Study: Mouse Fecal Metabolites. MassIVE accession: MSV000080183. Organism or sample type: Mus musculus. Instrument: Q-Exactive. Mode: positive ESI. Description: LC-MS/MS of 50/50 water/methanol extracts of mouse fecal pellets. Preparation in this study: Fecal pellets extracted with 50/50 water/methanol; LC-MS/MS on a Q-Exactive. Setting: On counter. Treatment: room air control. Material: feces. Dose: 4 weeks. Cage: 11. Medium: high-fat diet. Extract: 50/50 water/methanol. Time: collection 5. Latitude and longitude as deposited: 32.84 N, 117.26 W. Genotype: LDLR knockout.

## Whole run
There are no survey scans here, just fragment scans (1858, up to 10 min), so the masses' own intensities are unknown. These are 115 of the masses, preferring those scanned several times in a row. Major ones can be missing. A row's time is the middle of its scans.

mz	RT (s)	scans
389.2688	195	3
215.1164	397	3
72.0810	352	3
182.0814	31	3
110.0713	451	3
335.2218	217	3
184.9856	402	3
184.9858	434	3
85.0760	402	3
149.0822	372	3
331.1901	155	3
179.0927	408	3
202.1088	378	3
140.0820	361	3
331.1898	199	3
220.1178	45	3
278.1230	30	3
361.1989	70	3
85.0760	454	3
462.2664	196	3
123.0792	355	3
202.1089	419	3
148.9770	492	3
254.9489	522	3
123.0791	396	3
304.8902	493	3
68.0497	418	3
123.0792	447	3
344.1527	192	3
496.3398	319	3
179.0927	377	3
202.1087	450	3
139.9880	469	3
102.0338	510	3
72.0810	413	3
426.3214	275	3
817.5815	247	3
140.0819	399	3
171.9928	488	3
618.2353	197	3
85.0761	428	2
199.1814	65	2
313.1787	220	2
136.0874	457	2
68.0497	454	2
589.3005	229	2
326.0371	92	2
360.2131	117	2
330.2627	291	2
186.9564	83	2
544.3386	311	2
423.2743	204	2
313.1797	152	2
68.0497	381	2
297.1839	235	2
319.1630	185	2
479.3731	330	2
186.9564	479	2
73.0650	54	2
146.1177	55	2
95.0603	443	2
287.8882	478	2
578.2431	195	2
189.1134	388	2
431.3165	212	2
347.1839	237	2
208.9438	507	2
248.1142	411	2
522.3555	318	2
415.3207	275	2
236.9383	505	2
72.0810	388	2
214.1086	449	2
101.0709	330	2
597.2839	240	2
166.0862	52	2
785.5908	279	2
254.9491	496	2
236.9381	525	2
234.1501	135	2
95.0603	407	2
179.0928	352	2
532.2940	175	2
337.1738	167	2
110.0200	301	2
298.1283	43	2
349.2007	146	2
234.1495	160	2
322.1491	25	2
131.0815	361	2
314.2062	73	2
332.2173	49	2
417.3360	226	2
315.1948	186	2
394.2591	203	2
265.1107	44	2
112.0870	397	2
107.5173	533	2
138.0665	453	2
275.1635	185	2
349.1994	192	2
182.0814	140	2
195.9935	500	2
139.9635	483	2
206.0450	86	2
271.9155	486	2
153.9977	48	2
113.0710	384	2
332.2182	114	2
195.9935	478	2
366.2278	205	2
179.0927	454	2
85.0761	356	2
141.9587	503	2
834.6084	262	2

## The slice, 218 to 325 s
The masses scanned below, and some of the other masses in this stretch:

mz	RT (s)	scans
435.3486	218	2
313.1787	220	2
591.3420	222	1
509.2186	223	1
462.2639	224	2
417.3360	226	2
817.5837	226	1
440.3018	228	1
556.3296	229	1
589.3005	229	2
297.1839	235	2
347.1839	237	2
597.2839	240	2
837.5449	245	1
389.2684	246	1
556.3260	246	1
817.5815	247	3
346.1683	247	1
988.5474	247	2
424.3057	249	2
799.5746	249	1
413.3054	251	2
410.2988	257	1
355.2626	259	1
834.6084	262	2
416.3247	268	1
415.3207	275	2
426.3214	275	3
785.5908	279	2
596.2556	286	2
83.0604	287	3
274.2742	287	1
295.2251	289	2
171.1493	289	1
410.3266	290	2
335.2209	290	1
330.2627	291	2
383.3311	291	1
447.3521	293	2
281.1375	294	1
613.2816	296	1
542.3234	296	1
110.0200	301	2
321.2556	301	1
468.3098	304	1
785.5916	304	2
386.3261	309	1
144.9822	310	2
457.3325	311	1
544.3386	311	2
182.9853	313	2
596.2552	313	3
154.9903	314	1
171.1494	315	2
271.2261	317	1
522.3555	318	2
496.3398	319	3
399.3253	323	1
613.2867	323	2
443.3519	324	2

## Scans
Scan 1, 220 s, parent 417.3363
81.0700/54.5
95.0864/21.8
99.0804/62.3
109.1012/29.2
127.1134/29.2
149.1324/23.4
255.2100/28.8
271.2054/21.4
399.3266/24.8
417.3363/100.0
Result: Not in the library, but it fragments like 24-oxocholesterol (LMST01010133) (CC(C)C(=O)CCC(C)C1CCC2C3CC=C4CC(O)CCC4(C)C3CCC12C) offset by +15.9949 = +O. 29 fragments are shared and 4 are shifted. So [M+H]+ of C27H44O3. The link is tentative.
Assigned peaks:
- m/z 81.0700 C6H9+
- m/z 95.0864 C7H11+
- m/z 109.1012 C8H13+
- m/z 149.1324 C11H17+
- m/z 255.2100 C19H27+
- m/z 271.2054 C19H27O+
- m/z 399.3266 C27H43O2+ (loss of H2O)
- m/z 417.3363 C27H45O3+ (precursor)

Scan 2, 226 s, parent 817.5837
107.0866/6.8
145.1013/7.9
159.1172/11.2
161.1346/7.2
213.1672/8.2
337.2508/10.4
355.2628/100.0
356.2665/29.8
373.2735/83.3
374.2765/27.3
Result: Composition C48H81O10+; not identified further. Class: Steroids and steroid derivatives.
Assigned peaks:
- m/z 107.0866 C8H11+
- m/z 145.1013 C11H13+
- m/z 159.1172 C12H15+
- m/z 337.2508 C24H33O+
- m/z 355.2628 C24H35O2+
- m/z 373.2735 C24H37O3+

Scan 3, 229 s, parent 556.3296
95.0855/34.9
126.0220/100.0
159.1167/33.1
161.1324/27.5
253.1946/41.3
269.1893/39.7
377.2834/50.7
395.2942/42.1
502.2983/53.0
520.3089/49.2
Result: Ion C29H50NO7S+, likely [M+H]+ of C29H49NO7S; structure open. Class: Steroids and steroid derivatives.
Assigned peaks:
- m/z 95.0855 C7H11+
- m/z 126.0220 C2H8NO3S+
- m/z 159.1167 C12H15+
- m/z 161.1324 C12H17+
- m/z 253.1946 C19H25+
- m/z 269.1893 C19H25O+
- m/z 377.2834 C27H37O+
- m/z 395.2942 C27H39O2+
- m/z 502.2983 C29H44NO4S+ (loss of 3 H2O)
- m/z 520.3089 C29H46NO5S+ (loss of 2 H2O)

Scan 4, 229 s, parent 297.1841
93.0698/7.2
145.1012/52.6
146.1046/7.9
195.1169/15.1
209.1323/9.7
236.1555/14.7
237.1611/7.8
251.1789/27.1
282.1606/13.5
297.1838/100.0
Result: Composition C20H25O2+; not identified further. Class: Prenol lipids.
Assigned peaks:
- m/z 93.0698 C7H9+
- m/z 145.1012 C11H13+
- m/z 195.1169 C15H15+
- m/z 209.1323 C16H17+ (loss of C4H8O2)
- m/z 251.1789 C19H23+ (loss of CH2O2)
- m/z 297.1838 C20H25O2+ (precursor)

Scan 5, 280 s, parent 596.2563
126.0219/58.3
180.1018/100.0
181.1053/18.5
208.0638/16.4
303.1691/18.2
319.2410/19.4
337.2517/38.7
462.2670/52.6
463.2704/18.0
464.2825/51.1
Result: Tentatively 3-Sulfocholyltaurine, CC(CCC(=O)NCCS(=O)(=O)O)C1CCC2C3C(O)CC4CC(OS(=O)(=O)O)CCC4(C)C3CC(O)C12C or a related isomer (C26H45NO10S2, [M+H]+). Class: Steroids and steroid derivatives.
Possible structures for C26H45NO10S2 [M+H]+ (probability):
- 3-Sulfocholyltaurine, CC(CCC(=O)NCCS(=O)(=O)O)C1CCC2C3C(O)CC4CC(OS(=O)(=O)O)CCC4(C)C3CC(O)C12C 0.18
- CC(CCC(=O)NCCS(=O)(=O)O)C1CCC2C3C(OS(=O)(=O)O)CC4CC(O)CCC4(C)C3CC(O)C12C 0.09
- CC(CCC(=O)NCCS(=O)(=O)O)C1CCC2C3C(OS(=O)(=O)O)C(O)C4CC(O)CCC4(C)C3CCC12C 0.05
- not listed 0.68
Assigned peaks:
- m/z 126.0219 C2H8NO3S+
- m/z 180.1018 C10H14NO2+
- m/z 208.0638 C7H14NO4S+
- m/z 319.2410 C24H31+
- m/z 337.2517 C24H33O+

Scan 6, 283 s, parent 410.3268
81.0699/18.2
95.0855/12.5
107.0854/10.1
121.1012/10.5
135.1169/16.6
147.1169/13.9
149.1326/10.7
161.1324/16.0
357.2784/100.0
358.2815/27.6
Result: [M+NH4]+ of C24H40O4; probably Deoxycholic acid, CC(CCC(=O)O)C1CCC2C3CCC4CC(O)CCC4(C)C3CC(O)C12C or a near isomer. Class: Steroids and steroid derivatives.
Possible structures for C24H40O4 [M+NH4]+ (probability):
- Deoxycholic acid, CC(CCC(=O)O)C1CCC2C3CCC4CC(O)CCC4(C)C3CC(O)C12C 0.41
- Hyodeoxycholic acid, CC(CCC(=O)O)C1CCC2C3CC(O)C4CC(O)CCC4(C)C3CCC12C 0.08
- ChenoDeoxyCholic acid, CC(CCC(=O)O)C1CCC2C3C(O)CC4CC(O)CCC4(C)C3CCC12C 0.08
- CC(CCC(=O)O)C1CCC2C3CCC4CC(O)CCC4(C)C3C(O)CC12C 0.04
- 11beta,12beta-Dihydroxy-5beta-cholan-24-oic Acid, CC(CCC(=O)O)C1CCC2C3CCC4CCCCC4(C)C3C(O)C(O)C12C 0.04
- not listed 0.35
Assigned peaks:
- m/z 81.0699 C6H9+
- m/z 95.0855 C7H11+
- m/z 107.0854 C8H11+
- m/z 121.1012 C9H13+
- m/z 135.1169 C10H15+
- m/z 147.1169 C11H15+
- m/z 149.1326 C11H17+
- m/z 161.1324 C12H17+
- m/z 357.2784 C24H37O2+ (loss of 2 H2O + NH3)

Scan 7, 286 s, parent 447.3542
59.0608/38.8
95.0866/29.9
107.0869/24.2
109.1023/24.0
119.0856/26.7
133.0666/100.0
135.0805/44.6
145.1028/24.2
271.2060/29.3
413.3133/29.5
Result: Small ions: 119.0856 C9H11+, 109.1023 C8H13+, 107.0869 C8H11+, 95.0866 C7H11+, 59.0608 C2H7N2+.

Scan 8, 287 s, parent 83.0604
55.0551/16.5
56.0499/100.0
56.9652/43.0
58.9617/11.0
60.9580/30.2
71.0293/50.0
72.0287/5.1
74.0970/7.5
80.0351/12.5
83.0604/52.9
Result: Composition C4H7N2+; not identified further. This scan alone may not settle the call.

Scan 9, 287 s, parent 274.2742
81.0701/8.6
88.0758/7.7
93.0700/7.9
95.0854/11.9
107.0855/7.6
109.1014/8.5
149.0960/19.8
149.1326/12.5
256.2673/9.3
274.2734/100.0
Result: Best ion formula, uncertain: C16H36NO2+.
Possible structures for C16H32O2 [M+NH4]+ (probability):
- Palmitic acid, CCCCCCCCCCCCCCCC(=O)O 0.28
- not listed 0.72
Assigned peaks:
- m/z 81.0701 C6H9+
- m/z 88.0758 C4H10NO+
- m/z 93.0700 C7H9+
- m/z 95.0854 C7H11+
- m/z 107.0855 C8H11+
- m/z 109.1014 C8H13+
- m/z 149.1326 C11H17+
- m/z 274.2734 C16H36NO2+ (precursor)

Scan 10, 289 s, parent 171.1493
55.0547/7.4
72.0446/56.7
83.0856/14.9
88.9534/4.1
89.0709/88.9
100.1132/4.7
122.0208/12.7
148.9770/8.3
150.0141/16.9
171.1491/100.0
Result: [M+H]+ of C9H18N2O; best candidate, uncertain: 3-Cyclohexyl-1,1-dimethylurea, CN(C)C(=O)NC1CCCCC1. Class: Organic carbonic acids and derivatives.
Possible structures for C9H18N2O [M+H]+ (probability):
- 3-Cyclohexyl-1,1-dimethylurea, CN(C)C(=O)NC1CCCCC1 0.63
- not listed 0.37
Assigned peaks:
- m/z 55.0547 C4H7+
- m/z 72.0446 C3H6NO+ (loss of C6H13N)
- m/z 83.0856 C6H11+ (loss of C3H8N2O)
- m/z 89.0709 C3H9N2O+ (loss of C6H10)
- m/z 100.1132 C6H14N+ (loss of C3H5NO)
- m/z 171.1491 C9H19N2O+ (precursor)

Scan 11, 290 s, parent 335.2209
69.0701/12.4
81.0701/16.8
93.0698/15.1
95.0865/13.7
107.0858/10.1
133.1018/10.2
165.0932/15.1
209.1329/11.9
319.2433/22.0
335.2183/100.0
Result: Small ions: 133.1018 C10H13+, 107.0858 C8H11+, 95.0865 C7H11+, 93.0698 C7H9+, 81.0701 C6H9+, 69.0701 C5H9+.

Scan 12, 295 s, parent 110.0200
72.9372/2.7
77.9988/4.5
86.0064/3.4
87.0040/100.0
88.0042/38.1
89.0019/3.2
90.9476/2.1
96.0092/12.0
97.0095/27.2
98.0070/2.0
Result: Likely inorganic or metal-containing ion. This scan alone may not settle the call.

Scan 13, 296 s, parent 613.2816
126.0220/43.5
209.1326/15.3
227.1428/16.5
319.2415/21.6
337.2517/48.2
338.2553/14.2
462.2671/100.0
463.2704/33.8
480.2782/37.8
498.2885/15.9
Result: Tentatively 3-Sulfocholyltaurine, CC(CCC(=O)NCCS(=O)(=O)O)C1CCC2C3C(O)CC4CC(OS(=O)(=O)O)CCC4(C)C3CC(O)C12C or a related isomer (C26H45NO10S2, [M+NH4]+). Class: Steroids and steroid derivatives.
Possible structures for C26H45NO10S2 [M+NH4]+ (probability):
- 3-Sulfocholyltaurine, CC(CCC(=O)NCCS(=O)(=O)O)C1CCC2C3C(O)CC4CC(OS(=O)(=O)O)CCC4(C)C3CC(O)C12C 0.28
- CC(CCC(=O)NCCS(=O)(=O)O)C1CCC2C3C(OS(=O)(=O)O)CC4CC(O)CCC4(C)C3CC(O)C12C 0.14
- CC(CCC(=O)NCCS(=O)(=O)O)C1CCC2C3C(O)CC4CC(O)CCC4(C)C3CC(OS(=O)(=O)O)C12C (in silico) 0.03
- not listed 0.55
Assigned peaks:
- m/z 126.0220 C2H8NO3S+
- m/z 227.1428 C16H19O+
- m/z 498.2885 C23H48NO6S2+

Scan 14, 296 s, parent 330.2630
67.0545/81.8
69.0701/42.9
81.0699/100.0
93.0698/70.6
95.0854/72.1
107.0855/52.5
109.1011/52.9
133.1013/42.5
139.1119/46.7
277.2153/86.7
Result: Composition C18H36NO4+; not identified further. This scan alone may not settle the call.
Assigned peaks:
- m/z 67.0545 C5H7+
- m/z 69.0701 C5H9+
- m/z 81.0699 C6H9+
- m/z 93.0698 C7H9+
- m/z 95.0854 C7H11+
- m/z 107.0855 C8H11+
- m/z 109.1011 C8H13+
- m/z 133.1013 C10H13+
- m/z 139.1119 C9H15O+
- m/z 277.2153 C18H29O2+ (loss of 2 H2O + NH3)

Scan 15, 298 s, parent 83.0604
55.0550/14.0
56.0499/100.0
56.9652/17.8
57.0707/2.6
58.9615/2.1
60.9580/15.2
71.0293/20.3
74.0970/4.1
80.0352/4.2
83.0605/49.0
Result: [M+H]+ of C4H6N2; best candidate, uncertain: Fomepizole, Cc1cn[nH]c1. Class: Azoles.
Possible structures for C4H6N2 [M+H]+ (probability):
- Fomepizole, Cc1cn[nH]c1 0.67
- 4-methylimidazole, Cc1cnc[nH]1 0.07
- not listed 0.26
Assigned peaks:
- m/z 56.0499 C3H6N+ (loss of HCN)
- m/z 83.0605 C4H7N2+ (precursor)

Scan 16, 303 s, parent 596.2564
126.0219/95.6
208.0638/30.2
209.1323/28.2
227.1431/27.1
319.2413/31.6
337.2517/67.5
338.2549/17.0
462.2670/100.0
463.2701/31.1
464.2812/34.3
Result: Tentatively 3-Sulfocholyltaurine, CC(CCC(=O)NCCS(=O)(=O)O)C1CCC2C3C(O)CC4CC(OS(=O)(=O)O)CCC4(C)C3CC(O)C12C or a related isomer (C26H45NO10S2, [M+H]+). Class: Steroids and steroid derivatives.
Possible structures for C26H45NO10S2 [M+H]+ (probability):
- 3-Sulfocholyltaurine, CC(CCC(=O)NCCS(=O)(=O)O)C1CCC2C3C(O)CC4CC(OS(=O)(=O)O)CCC4(C)C3CC(O)C12C 0.18
- CC(CCC(=O)NCCS(=O)(=O)O)C1CCC2C3C(OS(=O)(=O)O)CC4CC(O)CCC4(C)C3CC(O)C12C 0.09
- CC(CCC(=O)NCCS(=O)(=O)O)C1CCC2C3C(OS(=O)(=O)O)C(O)C4CC(O)CCC4(C)C3CCC12C 0.05
- not listed 0.68
Assigned peaks:
- m/z 126.0219 C2H8NO3S+
- m/z 208.0638 C7H14NO4S+
- m/z 209.1323 C16H17+
- m/z 227.1431 C16H19O+
- m/z 319.2413 C24H31+
- m/z 337.2517 C24H33O+

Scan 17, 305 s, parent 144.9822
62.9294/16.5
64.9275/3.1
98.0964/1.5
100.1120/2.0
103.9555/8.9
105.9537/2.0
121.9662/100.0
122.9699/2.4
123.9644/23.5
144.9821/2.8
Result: Likely inorganic or metal-containing ion.

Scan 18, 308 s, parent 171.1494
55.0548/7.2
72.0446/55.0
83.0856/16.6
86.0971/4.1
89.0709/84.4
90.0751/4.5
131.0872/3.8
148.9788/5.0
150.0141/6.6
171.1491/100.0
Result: Ion C9H19N2O+, likely [M+H]+ of C9H18N2O; structure open.
Possible structures for C9H18N2O [M+H]+ (probability):
- 3-Cyclohexyl-1,1-dimethylurea, CN(C)C(=O)NC1CCCCC1 0.16
- not listed 0.84
Assigned peaks:
- m/z 55.0548 C4H7+
- m/z 72.0446 C3H6NO+ (loss of C6H13N)
- m/z 83.0856 C6H11+ (loss of C3H8N2O)
- m/z 86.0971 C5H12N+ (loss of C4H7NO)
- m/z 89.0709 C3H9N2O+ (loss of C6H10)
- m/z 171.1491 C9H19N2O+ (precursor)

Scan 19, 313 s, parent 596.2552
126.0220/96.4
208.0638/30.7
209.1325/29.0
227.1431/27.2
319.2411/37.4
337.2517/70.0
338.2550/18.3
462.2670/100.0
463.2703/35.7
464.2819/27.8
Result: Tentatively 3-Sulfocholyltaurine, CC(CCC(=O)NCCS(=O)(=O)O)C1CCC2C3C(O)CC4CC(OS(=O)(=O)O)CCC4(C)C3CC(O)C12C or a related isomer (C26H45NO10S2, [M+H]+). Class: Steroids and steroid derivatives.
Possible structures for C26H45NO10S2 [M+H]+ (probability):
- 3-Sulfocholyltaurine, CC(CCC(=O)NCCS(=O)(=O)O)C1CCC2C3C(O)CC4CC(OS(=O)(=O)O)CCC4(C)C3CC(O)C12C 0.40
- CC(CCC(=O)NCCS(=O)(=O)O)C1CCC2C3C(OS(=O)(=O)O)CC4CC(O)CCC4(C)C3CC(O)C12C 0.13
- CC(CCC(=O)NCCS(=O)(=O)O)C1CCC2C3C(OS(=O)(=O)O)C(O)C4CC(O)CCC4(C)C3CCC12C 0.06
- not listed 0.41
Assigned peaks:
- m/z 126.0220 C2H8NO3S+
- m/z 208.0638 C7H14NO4S+
- m/z 209.1325 C16H17+
- m/z 227.1431 C16H19O+
- m/z 319.2411 C24H31+
- m/z 337.2517 C24H33O+
- m/z 464.2819 C22H42NO9+

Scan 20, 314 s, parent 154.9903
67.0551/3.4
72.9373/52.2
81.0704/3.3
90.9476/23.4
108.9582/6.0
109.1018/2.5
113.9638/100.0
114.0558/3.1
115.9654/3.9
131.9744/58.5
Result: Likely inorganic or metal-containing ion.

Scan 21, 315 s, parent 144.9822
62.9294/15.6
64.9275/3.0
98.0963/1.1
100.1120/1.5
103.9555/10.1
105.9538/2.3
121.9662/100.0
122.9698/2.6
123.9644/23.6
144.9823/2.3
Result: Likely inorganic or metal-containing ion.

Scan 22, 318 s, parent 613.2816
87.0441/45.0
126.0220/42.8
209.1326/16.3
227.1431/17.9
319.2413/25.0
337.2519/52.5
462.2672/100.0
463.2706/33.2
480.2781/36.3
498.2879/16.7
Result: Best ion formula, uncertain: C26H49N2O10S2+.
Possible structures for C26H45NO10S2 [M+NH4]+ (probability):
- 3-Sulfocholyltaurine, CC(CCC(=O)NCCS(=O)(=O)O)C1CCC2C3C(O)CC4CC(OS(=O)(=O)O)CCC4(C)C3CC(O)C12C 0.17
- CC(CCC(=O)NCCS(=O)(=O)O)C1CCC2C3C(OS(=O)(=O)O)C(O)C4CC(O)CCC4(C)C3CCC12C 0.05
- CC(CCC(=O)NCCS(=O)(=O)O)C1CCC2C3C(OS(=O)(=O)O)CC4CC(O)CCC4(C)C3CC(O)C12C 0.05
- not listed 0.73
Assigned peaks:
- m/z 87.0441 C4H7O2+
- m/z 126.0220 C2H8NO3S+
- m/z 227.1431 C16H19O+
- m/z 498.2879 C23H48NO6S2+

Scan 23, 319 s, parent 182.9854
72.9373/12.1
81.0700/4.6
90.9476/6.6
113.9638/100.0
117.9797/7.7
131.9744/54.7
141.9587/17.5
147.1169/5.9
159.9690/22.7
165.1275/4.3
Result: Likely inorganic or metal-containing ion.

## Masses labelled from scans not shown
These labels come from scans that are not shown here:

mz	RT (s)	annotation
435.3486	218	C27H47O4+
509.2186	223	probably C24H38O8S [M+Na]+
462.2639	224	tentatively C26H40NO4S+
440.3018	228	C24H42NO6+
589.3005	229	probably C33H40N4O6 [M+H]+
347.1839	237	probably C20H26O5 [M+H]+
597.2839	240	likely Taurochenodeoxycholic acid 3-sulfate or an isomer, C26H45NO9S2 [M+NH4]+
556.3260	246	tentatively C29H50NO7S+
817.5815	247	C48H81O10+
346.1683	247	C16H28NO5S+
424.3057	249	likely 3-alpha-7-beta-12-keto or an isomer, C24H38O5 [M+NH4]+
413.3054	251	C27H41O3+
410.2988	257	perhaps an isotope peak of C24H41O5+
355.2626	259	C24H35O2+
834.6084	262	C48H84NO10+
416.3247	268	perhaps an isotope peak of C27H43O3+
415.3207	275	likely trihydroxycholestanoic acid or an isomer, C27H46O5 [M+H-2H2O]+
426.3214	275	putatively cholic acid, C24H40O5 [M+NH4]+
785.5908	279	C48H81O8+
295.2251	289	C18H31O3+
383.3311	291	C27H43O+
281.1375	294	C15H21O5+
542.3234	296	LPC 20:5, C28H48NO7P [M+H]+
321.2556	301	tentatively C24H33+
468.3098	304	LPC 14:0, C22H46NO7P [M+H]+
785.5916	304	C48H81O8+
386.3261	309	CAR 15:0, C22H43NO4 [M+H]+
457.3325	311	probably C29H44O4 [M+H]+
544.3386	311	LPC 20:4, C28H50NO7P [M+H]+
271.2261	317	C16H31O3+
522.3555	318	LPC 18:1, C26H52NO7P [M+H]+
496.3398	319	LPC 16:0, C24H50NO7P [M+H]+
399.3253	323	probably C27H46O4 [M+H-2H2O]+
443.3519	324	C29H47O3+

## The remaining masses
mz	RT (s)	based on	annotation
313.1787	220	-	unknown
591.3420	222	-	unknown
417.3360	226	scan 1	probably C27H44O3 [M+H]+
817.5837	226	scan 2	C48H81O10+
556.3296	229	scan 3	probably C29H49NO7S [M+H]+
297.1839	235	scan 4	C20H25O2+
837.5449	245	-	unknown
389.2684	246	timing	probably [M+H-H2O]+ of the molecule that gives 424.3057 (likely 3-alpha-7-beta-12-keto or an isomer)
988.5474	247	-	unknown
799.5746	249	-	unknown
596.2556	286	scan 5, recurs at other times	tentatively 3-Sulfocholyltaurine or an isomer, C26H45NO10S2 [M+H]+ (perhaps background, or a peak's tail)
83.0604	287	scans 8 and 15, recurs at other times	tentatively Fomepizole, C4H6N2 [M+H]+ (perhaps background, or a peak's tail)
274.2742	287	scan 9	tentatively C16H36NO2+
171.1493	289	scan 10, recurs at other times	tentatively 3-Cyclohexyl-1,1-dimethylurea, C9H18N2O [M+H]+ (perhaps background, or a peak's tail)
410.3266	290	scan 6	likely Deoxycholic acid or an isomer, C24H40O4 [M+NH4]+
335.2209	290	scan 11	unknown
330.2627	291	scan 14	probably C18H36NO4+
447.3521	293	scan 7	unknown
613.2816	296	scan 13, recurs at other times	tentatively 3-Sulfocholyltaurine or an isomer, C26H45NO10S2 [M+NH4]+ (perhaps background, or a peak's tail)
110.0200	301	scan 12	probably an inorganic or metal-containing ion
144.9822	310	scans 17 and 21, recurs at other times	probably an inorganic or metal-containing ion (perhaps background, or a peak's tail)
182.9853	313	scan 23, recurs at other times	probably an inorganic or metal-containing ion (perhaps background, or a peak's tail)
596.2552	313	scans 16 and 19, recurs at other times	tentatively 3-Sulfocholyltaurine or an isomer, C26H45NO10S2 [M+H]+ (perhaps background, or a peak's tail)
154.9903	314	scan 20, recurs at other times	probably an inorganic or metal-containing ion (perhaps background, or a peak's tail)
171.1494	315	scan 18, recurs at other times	probably C9H18N2O [M+H]+ (perhaps background, or a peak's tail)
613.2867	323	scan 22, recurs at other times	tentatively C26H49N2O10S2+ (perhaps background, or a peak's tail)

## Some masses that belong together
- At 249 s, 2 masses probably come from one molecule, likely 3-alpha-7-beta-12-keto or an isomer (C24H38O5): 424.3057 [M+NH4]+ and 389.2684 [M+H-H2O]+.